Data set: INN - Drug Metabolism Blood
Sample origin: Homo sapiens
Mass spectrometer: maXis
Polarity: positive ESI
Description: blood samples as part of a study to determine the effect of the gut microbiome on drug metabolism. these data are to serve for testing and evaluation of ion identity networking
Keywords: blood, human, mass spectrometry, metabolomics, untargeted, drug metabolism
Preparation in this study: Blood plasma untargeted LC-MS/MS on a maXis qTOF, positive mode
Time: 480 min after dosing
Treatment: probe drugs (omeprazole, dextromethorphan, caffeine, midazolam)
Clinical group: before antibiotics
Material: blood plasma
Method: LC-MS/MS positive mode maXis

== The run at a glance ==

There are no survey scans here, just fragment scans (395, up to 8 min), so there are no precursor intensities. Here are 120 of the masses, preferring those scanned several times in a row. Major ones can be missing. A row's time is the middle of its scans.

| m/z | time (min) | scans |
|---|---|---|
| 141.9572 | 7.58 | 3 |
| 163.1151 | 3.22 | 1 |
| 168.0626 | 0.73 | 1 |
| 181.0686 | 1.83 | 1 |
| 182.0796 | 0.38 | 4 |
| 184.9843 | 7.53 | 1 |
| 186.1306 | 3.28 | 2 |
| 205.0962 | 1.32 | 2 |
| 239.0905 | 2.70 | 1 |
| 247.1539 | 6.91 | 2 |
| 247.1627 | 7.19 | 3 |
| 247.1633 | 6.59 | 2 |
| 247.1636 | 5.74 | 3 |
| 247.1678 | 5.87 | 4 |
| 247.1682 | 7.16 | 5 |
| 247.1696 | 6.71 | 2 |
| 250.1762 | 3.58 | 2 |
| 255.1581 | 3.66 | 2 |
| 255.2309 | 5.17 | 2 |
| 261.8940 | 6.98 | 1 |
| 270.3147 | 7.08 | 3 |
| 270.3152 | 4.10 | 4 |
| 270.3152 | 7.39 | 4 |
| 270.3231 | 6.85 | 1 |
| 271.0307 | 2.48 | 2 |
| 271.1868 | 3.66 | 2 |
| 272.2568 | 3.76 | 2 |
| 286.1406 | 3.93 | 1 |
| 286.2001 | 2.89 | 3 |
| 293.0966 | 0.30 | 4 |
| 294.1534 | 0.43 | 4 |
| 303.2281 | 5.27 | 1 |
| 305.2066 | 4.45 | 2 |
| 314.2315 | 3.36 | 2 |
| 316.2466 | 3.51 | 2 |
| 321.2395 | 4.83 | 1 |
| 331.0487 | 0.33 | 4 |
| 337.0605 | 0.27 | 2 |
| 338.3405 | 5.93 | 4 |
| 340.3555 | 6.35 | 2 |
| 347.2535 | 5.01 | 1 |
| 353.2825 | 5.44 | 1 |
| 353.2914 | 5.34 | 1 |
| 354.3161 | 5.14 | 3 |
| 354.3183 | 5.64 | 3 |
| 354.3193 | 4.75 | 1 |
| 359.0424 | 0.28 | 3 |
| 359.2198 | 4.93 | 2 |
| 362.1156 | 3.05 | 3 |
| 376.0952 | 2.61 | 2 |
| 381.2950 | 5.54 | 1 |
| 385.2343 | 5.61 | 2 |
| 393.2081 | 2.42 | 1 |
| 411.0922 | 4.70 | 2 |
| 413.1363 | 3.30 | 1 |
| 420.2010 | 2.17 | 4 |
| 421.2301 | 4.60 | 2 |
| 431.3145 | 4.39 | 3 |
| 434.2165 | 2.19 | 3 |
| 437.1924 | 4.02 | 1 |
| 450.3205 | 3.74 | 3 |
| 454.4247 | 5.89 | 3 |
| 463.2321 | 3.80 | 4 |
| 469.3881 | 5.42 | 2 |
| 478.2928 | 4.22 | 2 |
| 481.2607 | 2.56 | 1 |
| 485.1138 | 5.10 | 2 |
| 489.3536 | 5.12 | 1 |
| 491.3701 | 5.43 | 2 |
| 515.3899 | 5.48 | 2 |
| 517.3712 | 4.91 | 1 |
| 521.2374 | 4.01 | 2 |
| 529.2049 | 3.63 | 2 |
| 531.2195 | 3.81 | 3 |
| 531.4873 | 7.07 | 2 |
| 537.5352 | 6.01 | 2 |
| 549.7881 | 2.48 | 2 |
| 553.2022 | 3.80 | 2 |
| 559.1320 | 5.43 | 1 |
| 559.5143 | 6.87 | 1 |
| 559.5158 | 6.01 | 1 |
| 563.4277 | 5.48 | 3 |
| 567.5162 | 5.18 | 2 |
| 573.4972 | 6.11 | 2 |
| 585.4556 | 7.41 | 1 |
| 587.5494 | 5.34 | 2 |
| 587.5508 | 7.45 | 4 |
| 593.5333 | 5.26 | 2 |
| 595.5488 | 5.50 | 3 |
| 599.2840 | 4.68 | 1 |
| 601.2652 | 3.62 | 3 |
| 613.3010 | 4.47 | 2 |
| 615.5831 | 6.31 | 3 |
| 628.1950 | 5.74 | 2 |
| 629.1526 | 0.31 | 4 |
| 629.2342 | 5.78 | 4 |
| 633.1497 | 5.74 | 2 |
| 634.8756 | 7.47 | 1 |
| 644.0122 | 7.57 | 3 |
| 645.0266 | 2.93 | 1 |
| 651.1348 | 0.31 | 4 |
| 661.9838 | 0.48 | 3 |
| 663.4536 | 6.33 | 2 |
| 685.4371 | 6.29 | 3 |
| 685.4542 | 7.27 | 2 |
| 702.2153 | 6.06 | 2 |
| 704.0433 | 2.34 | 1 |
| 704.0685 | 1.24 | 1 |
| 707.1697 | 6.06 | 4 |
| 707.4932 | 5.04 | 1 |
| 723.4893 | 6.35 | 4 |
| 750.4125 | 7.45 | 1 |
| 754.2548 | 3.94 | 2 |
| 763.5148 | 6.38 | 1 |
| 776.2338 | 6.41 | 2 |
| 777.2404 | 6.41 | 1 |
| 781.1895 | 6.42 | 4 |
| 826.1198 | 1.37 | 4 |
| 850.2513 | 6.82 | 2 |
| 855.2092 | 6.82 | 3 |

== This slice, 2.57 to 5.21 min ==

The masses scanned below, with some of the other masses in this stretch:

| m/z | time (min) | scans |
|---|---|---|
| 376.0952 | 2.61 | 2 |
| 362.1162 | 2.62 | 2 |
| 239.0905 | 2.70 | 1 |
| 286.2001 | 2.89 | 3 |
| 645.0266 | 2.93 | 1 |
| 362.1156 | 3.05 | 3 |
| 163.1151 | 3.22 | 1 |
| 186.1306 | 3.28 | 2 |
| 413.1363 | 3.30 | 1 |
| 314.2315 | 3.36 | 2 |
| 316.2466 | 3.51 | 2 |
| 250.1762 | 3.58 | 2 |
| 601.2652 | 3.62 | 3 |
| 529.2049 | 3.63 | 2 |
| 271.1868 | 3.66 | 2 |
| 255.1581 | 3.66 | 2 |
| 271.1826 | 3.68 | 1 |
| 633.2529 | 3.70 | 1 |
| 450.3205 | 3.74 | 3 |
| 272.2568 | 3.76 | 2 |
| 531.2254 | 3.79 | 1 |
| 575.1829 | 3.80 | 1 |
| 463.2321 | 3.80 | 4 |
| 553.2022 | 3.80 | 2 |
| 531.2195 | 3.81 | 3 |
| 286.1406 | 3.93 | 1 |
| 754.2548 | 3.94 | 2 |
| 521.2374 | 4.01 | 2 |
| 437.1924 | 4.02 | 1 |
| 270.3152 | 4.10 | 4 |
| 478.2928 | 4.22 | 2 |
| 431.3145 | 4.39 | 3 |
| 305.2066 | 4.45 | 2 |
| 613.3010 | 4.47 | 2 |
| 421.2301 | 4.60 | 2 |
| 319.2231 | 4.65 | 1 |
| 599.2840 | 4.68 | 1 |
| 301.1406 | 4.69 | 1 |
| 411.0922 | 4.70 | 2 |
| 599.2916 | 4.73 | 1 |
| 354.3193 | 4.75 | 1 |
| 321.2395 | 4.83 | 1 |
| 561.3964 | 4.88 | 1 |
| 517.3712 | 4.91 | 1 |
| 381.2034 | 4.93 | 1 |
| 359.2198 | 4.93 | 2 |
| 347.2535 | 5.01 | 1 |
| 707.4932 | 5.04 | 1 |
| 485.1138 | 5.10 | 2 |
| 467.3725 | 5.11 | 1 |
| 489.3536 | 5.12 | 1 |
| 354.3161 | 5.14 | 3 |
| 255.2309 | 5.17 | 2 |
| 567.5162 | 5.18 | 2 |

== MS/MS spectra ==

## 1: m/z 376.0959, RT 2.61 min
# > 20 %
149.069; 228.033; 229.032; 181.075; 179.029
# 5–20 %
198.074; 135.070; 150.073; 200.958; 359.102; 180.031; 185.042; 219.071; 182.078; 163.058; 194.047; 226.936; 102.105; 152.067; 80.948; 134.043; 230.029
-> Level 3: C17H17N3O5S | [M+H]+ | COc1ccc2[nH]c(S(=O)Cc3ncc(C(=O)O)c(OC)c3C)nc2c1 or isomer.
Fragment ions: 134.043 C4H8NO4+ | 163.058 C10H11S+ | 179.029 C8H7N2OS+ loss of C9H11NO4 | 181.075 C12H9N2+ loss of C5H9NO5S | 198.074 C9H12NO4+ loss of C8H6N2OS | 228.033 C9H10NO4S+ loss of C8H8N2O | 229.032 C13H9O2S+ loss of C4H9N3O3 | 230.029 C12H8NO2S+ loss of C5H10N2O3

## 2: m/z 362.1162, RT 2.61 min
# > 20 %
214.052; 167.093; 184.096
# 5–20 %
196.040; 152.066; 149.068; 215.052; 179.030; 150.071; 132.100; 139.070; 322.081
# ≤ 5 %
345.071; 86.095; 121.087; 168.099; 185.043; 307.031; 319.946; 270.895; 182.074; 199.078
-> Ion C17H20N3O4S+, likely [M+H]+ of C17H19N3O4S; structure open. Class: Benzimidazoles.
Fragment ions: 86.095 C5H12N+ | 121.087 C5H13O3+ | 132.100 C6H14NO2+ | 139.070 C3H11N2O4+ | 150.071 C4H12N3OS+ | 152.066 C3H10N3O4+ | 184.096 C9H14NO3+ loss of C8H6N2OS | 185.043 C12H9S+ loss of C5H11N3O4
Candidates for C17H19N3O4S [M+H]+, with the chance of each: 5-hydroxyomeprazole, COc1ccc2nc([S+]([O-])Cc3ncc(CO)c(OC)c3C)[nH]c2c1 (0.25) | COc1ccc2nc([S+]([O-])Cc3c(C)c(OC)c(C)c[n+]3[O-])[nH]c2c1 (0.03) | none of these (0.72)

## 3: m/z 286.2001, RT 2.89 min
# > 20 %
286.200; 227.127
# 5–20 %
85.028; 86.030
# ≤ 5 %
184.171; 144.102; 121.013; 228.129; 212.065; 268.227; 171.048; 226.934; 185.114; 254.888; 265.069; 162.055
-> Fragments are those of a acylcarnitine. Mass fits CAR 8:1, C15H27NO4, as [M+H]+. The chain is known only by its carbons and double bonds.
Fragment ions: 85.028 C4H5O2+ | 144.102 C7H14NO2+ loss of C8H14O2 | 184.171 C11H22NO+ loss of C4H6O3 | 227.127 C12H19O4+ loss of C3H9N | 286.200 precursor

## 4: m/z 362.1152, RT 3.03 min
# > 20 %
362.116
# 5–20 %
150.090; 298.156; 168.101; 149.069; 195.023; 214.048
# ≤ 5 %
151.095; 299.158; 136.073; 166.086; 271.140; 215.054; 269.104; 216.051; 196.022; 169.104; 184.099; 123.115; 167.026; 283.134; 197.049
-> [M+H]+ of C17H19N3O4S: Omeprazole sulfone, COc1ccc2nc(S(=O)(=O)Cc3ncc(C)c(OC)c3C)[nH]c2c1. Class: Benzimidazoles.
Fragment ions: 150.090 C9H12NO+ | 166.086 C9H12NO2+ loss of C8H8N2O2S | 167.026 C7H7N2OS+ loss of C10H13NO3 | 168.101 C9H14NO2+ loss of C8H6N2O2S | 214.048 C12H8NO3+ loss of C5H12N2OS | 298.156 C17H20N3O2+ loss of O2S | 362.116 precursor
Candidates for C17H19N3O4S [M+H]+, with the chance of each: Omeprazole sulfone, COc1ccc2nc(S(=O)(=O)Cc3ncc(C)c(OC)c3C)[nH]c2c1 (0.92) | none of these (0.08)

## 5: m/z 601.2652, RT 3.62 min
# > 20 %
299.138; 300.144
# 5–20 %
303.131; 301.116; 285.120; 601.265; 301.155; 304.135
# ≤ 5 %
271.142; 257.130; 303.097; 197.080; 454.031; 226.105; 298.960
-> Composition C33H37N4O7+; not identified further. Class: Tetrapyrroles and derivatives.
Fragment ions: 285.120 C11H17N4O5+ | 301.155 C17H21N2O3+ | 601.265 precursor

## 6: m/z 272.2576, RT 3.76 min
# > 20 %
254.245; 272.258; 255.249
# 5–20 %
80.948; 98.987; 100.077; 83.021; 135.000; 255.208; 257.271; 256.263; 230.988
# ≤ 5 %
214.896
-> Best ion formula, uncertain: C16H34NO2+.
Fragment ions: 100.077 C5H10NO+ loss of C11H24O | 254.245 C16H32NO+ loss of H2O | 272.258 precursor

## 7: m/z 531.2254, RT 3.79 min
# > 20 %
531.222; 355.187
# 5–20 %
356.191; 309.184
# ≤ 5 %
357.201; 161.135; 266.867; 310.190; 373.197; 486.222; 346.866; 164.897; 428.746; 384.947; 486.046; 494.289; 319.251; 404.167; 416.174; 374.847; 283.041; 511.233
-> Composition C26H36NaO10+; not identified further. This scan alone may not settle the call.
Fragment ions: 355.187 C20H28NaO4+ loss of C6H8O6 | 357.201 C20H30NaO4+ loss of C6H6O6 | 373.197 C20H30NaO5+ loss of C6H6O5 | 531.222 precursor

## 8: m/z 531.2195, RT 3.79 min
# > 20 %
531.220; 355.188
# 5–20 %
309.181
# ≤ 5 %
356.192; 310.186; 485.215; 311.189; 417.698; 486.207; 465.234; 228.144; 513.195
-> Ion C26H36NaO10+, likely [M+Na]+ of C26H36O10; structure open.
Fragment ions: 309.181 C19H26NaO2+ | 355.188 C20H28NaO4+ loss of C6H8O6 | 485.215 C25H34NaO8+ loss of CH2O2 | 531.220 precursor

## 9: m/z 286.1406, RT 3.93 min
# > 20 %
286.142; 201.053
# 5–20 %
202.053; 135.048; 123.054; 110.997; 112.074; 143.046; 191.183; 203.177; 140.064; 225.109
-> Ion C17H20NO3+, likely [M+H]+ of C17H19NO3; structure open. Class: Benzodioxoles. This scan alone may not settle the call.
Fragment ions: 112.074 C6H10NO+ loss of C11H10O2 | 201.053 C12H9O3+ loss of C5H11N | 286.142 precursor
Candidates for C17H19NO3 [M+H]+, with the chance of each: Piperine, O=C(C=CC=Cc1ccc2c(c1)OCO2)N1CCCCC1 (0.31) | none of these (0.69)

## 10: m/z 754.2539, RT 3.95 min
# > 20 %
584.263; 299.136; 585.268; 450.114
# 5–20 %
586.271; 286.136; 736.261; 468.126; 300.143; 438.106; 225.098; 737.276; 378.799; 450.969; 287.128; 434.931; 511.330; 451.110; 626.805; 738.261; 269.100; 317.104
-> Formula candidates: C34H44NO18+ 0.20. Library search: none.

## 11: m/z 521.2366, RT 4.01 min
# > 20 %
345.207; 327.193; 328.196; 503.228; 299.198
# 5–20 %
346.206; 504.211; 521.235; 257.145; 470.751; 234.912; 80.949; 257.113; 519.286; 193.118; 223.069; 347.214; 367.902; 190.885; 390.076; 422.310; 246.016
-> Best ion formula, uncertain: C27H37O10+. This scan alone may not settle the call.
Fragment ions: 299.198 C20H27O2+ | 327.193 C21H27O3+ loss of C6H10O7 | 345.207 C21H29O4+ loss of C6H8O6 | 503.228 C27H35O9+ loss of H2O | 521.235 precursor
Candidates for C27H36O10 [M+H]+, with the chance of each: CCCCCc1cc(O)c2c(c1)OC(C)(C)C1CCC(C(=O)OC3OC(C(=O)O)C(O)C(O)C3O)=CC21 (0.21) | CCCCCc1cc(OC2OC(C(=O)O)C(O)C(O)C2O)c2c(c1)OC(C)(C)C1CCC(C(=O)O)=CC21 (0.03) | none of these (0.76)

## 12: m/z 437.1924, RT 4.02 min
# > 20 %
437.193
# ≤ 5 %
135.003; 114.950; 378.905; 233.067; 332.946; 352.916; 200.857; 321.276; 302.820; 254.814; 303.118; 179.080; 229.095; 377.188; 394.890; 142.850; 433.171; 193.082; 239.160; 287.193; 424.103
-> Best ion formula, uncertain: C24H30NaO6+. This ion alone may not settle the call.

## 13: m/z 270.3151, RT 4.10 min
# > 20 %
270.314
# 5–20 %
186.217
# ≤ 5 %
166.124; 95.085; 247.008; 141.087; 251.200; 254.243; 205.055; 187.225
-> Best ion formula, uncertain: C18H40N+.

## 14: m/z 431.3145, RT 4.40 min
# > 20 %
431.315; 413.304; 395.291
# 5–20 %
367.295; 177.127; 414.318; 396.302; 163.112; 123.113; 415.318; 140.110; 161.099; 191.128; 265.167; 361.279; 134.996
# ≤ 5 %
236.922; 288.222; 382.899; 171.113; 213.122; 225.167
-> Best ion formula, uncertain: C27H43O4+.

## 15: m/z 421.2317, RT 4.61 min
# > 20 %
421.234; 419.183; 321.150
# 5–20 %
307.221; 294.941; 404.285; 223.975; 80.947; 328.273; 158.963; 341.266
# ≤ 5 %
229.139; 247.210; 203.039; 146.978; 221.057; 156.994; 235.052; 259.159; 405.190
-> Composition C18H39NaO7P+; not identified further. This scan alone may not settle the call.

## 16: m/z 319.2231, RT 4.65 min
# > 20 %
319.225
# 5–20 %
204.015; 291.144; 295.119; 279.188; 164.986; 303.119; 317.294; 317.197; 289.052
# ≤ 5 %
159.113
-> Best ion formula, uncertain: C20H31O3+. This scan alone may not settle the call.

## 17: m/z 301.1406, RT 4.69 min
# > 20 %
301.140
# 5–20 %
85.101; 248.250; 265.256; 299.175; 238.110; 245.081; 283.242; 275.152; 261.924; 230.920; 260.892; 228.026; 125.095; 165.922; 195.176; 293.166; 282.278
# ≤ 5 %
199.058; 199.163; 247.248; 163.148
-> Best ion formula, uncertain: C16H22NaO4+. This scan alone may not settle the call.

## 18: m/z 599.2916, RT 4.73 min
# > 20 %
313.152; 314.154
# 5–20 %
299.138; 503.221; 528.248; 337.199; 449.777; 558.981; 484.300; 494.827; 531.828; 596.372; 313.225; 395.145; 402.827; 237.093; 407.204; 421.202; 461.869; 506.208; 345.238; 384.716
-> Best ion formula, uncertain: C34H39N4O6+. The call may need more than this one scan.
Fragment ions: 237.093 C16H13O2+ | 395.145 C23H23O6+ | 484.300 C31H38N3O2+ loss of C3HNO4 | 503.221 C29H31N2O6+ loss of C5H8N2 | 506.208 C31H28N3O4+ | 528.248 C31H34N3O5+ loss of C3H5NO

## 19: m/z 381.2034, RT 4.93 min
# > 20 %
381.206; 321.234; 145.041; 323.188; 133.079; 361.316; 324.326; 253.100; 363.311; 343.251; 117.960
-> Composition C22H30NaO4+; not identified further. This ion alone may not settle the call.

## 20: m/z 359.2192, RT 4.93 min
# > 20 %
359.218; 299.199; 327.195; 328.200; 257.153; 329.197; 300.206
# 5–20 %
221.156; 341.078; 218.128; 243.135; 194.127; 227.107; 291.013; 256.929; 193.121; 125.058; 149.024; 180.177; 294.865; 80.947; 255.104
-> Ion C22H31O4+, likely [M+H]+ of C22H30O4; structure open. This scan alone may not settle the call.
Fragment ions: 149.024 C8H5O3+ | 193.121 C12H17O2+ loss of C10H14O2 | 221.156 C14H21O2+ loss of C8H10O2 | 227.107 C15H15O2+ loss of C7H16O2 | 257.153 C17H21O2+ loss of C5H10O2 | 299.199 C20H27O2+ loss of C2H4O2 | 327.195 C21H27O3+ loss of CH4O | 359.218 precursor
Candidates for C22H30O4 [M+H]+, with the chance of each: CCCCCc1cc(O)c2c(c1)OC(C)(C)C1=CCCC(C(=O)OC)C12 (0.07) | C=C(C(=O)OC)C1CCC(C)=CC1c1c(O)cc(CCCCC)cc1O (0.05) | CCCCCc1cc(O)c2c(c1)OC(C)(C)C1CCC(C(=O)OC)=CC21 (in silico) (0.04) | none of these (0.84)

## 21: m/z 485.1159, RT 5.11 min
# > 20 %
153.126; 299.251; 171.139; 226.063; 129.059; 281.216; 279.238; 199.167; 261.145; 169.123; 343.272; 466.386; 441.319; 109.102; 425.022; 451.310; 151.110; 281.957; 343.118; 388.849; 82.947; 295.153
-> Best ion formula, uncertain: C23H21F3N2NaO3S+. This ion alone may not settle the call.

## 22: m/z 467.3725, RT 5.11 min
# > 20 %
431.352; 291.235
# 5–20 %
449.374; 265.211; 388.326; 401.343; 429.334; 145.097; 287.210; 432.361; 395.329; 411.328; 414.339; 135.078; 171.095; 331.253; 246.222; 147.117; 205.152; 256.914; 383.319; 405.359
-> Best ion formula, uncertain: C28H51O5+. This scan alone may not settle the call.

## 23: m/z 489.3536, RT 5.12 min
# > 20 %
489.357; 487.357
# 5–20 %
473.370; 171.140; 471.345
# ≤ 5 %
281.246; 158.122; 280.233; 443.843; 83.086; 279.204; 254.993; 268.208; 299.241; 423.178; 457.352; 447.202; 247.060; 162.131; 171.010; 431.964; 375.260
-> Best ion formula, uncertain: C30H49O5+. This scan alone may not settle the call.

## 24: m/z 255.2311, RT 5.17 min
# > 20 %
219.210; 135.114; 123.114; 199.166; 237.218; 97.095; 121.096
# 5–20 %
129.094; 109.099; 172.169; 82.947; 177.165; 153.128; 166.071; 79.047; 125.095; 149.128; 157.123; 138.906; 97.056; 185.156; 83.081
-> Ion C16H31O2+, likely [M+H]+ of C16H30O2; structure open. Some main peaks are unassigned, so the spectrum may be mixed.

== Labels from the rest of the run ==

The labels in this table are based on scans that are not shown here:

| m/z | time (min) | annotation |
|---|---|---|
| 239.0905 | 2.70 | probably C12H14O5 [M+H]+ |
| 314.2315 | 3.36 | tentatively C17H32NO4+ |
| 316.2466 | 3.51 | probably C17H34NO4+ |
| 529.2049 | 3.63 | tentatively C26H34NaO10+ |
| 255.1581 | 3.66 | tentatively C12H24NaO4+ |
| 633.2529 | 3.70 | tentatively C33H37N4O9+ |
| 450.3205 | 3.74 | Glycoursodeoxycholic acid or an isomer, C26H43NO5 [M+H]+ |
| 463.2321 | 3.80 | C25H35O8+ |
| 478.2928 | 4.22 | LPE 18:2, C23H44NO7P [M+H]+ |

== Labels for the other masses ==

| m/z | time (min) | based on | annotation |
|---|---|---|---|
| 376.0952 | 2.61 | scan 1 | tentatively COc1ccc2[nH]c(S(=O)Cc3ncc(C(=O)O)c(OC)c3C)nc2c1 or an isomer, C17H17N3O5S [M+H]+ |
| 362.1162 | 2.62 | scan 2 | probably C17H19N3O4S [M+H]+ |
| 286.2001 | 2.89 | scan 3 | CAR 8:1, C15H27NO4 [M+H]+ |
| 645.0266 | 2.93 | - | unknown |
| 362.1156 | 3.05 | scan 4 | Omeprazole sulfone, C17H19N3O4S [M+H]+ |
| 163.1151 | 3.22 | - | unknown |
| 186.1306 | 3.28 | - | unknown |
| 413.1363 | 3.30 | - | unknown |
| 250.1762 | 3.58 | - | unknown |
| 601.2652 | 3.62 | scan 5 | C33H37N4O7+ |
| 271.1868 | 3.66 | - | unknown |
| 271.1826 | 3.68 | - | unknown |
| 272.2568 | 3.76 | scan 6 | tentatively C16H34NO2+ |
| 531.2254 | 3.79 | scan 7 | probably C26H36NaO10+ |
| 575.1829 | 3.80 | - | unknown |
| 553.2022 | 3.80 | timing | probably [M+2Na-H]+ of the molecule that gives 531.2195 (C26H36O10) |
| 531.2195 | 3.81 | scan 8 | probably C26H36O10 [M+Na]+ |
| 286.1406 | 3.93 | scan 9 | probably C17H19NO3 [M+H]+ |
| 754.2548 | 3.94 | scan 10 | unknown |
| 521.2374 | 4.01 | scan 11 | tentatively C27H37O10+ |
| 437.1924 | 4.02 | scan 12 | tentatively C24H30NaO6+ |
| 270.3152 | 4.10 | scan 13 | tentatively C18H40N+ |
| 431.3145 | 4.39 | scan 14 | tentatively C27H43O4+ |
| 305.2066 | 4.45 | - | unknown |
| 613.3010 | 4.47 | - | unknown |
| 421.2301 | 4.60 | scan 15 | probably C18H39NaO7P+ |
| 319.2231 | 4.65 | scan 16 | tentatively C20H31O3+ |
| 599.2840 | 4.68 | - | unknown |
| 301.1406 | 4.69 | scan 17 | tentatively C16H22NaO4+ |
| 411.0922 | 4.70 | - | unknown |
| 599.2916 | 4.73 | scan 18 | tentatively C34H39N4O6+ |
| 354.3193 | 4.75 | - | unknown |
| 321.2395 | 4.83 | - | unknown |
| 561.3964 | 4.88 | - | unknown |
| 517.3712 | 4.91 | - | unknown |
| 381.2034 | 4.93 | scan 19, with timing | probably [M+Na]+ of the molecule that gives 359.2198 (C22H30O4) |
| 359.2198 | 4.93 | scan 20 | probably C22H30O4 [M+H]+ |
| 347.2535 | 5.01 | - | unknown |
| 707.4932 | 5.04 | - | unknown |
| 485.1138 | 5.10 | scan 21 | tentatively C23H21F3N2NaO3S+ |
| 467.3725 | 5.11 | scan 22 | tentatively C28H51O5+ |
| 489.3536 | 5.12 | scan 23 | tentatively C30H49O5+ |
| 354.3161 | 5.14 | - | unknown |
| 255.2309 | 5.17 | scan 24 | probably C16H30O2 [M+H]+ (the spectrum may be mixed) |
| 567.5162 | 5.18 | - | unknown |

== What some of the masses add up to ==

- At 3.81 min, 2 masses probably come from one molecule, C26H36O10: 531.2195 [M+Na]+ and 553.2022 [M+2Na-H]+.
- At 4.93 min, 2 masses probably come from one molecule, C22H30O4: 359.2198 [M+H]+ and 381.2034 [M+Na]+.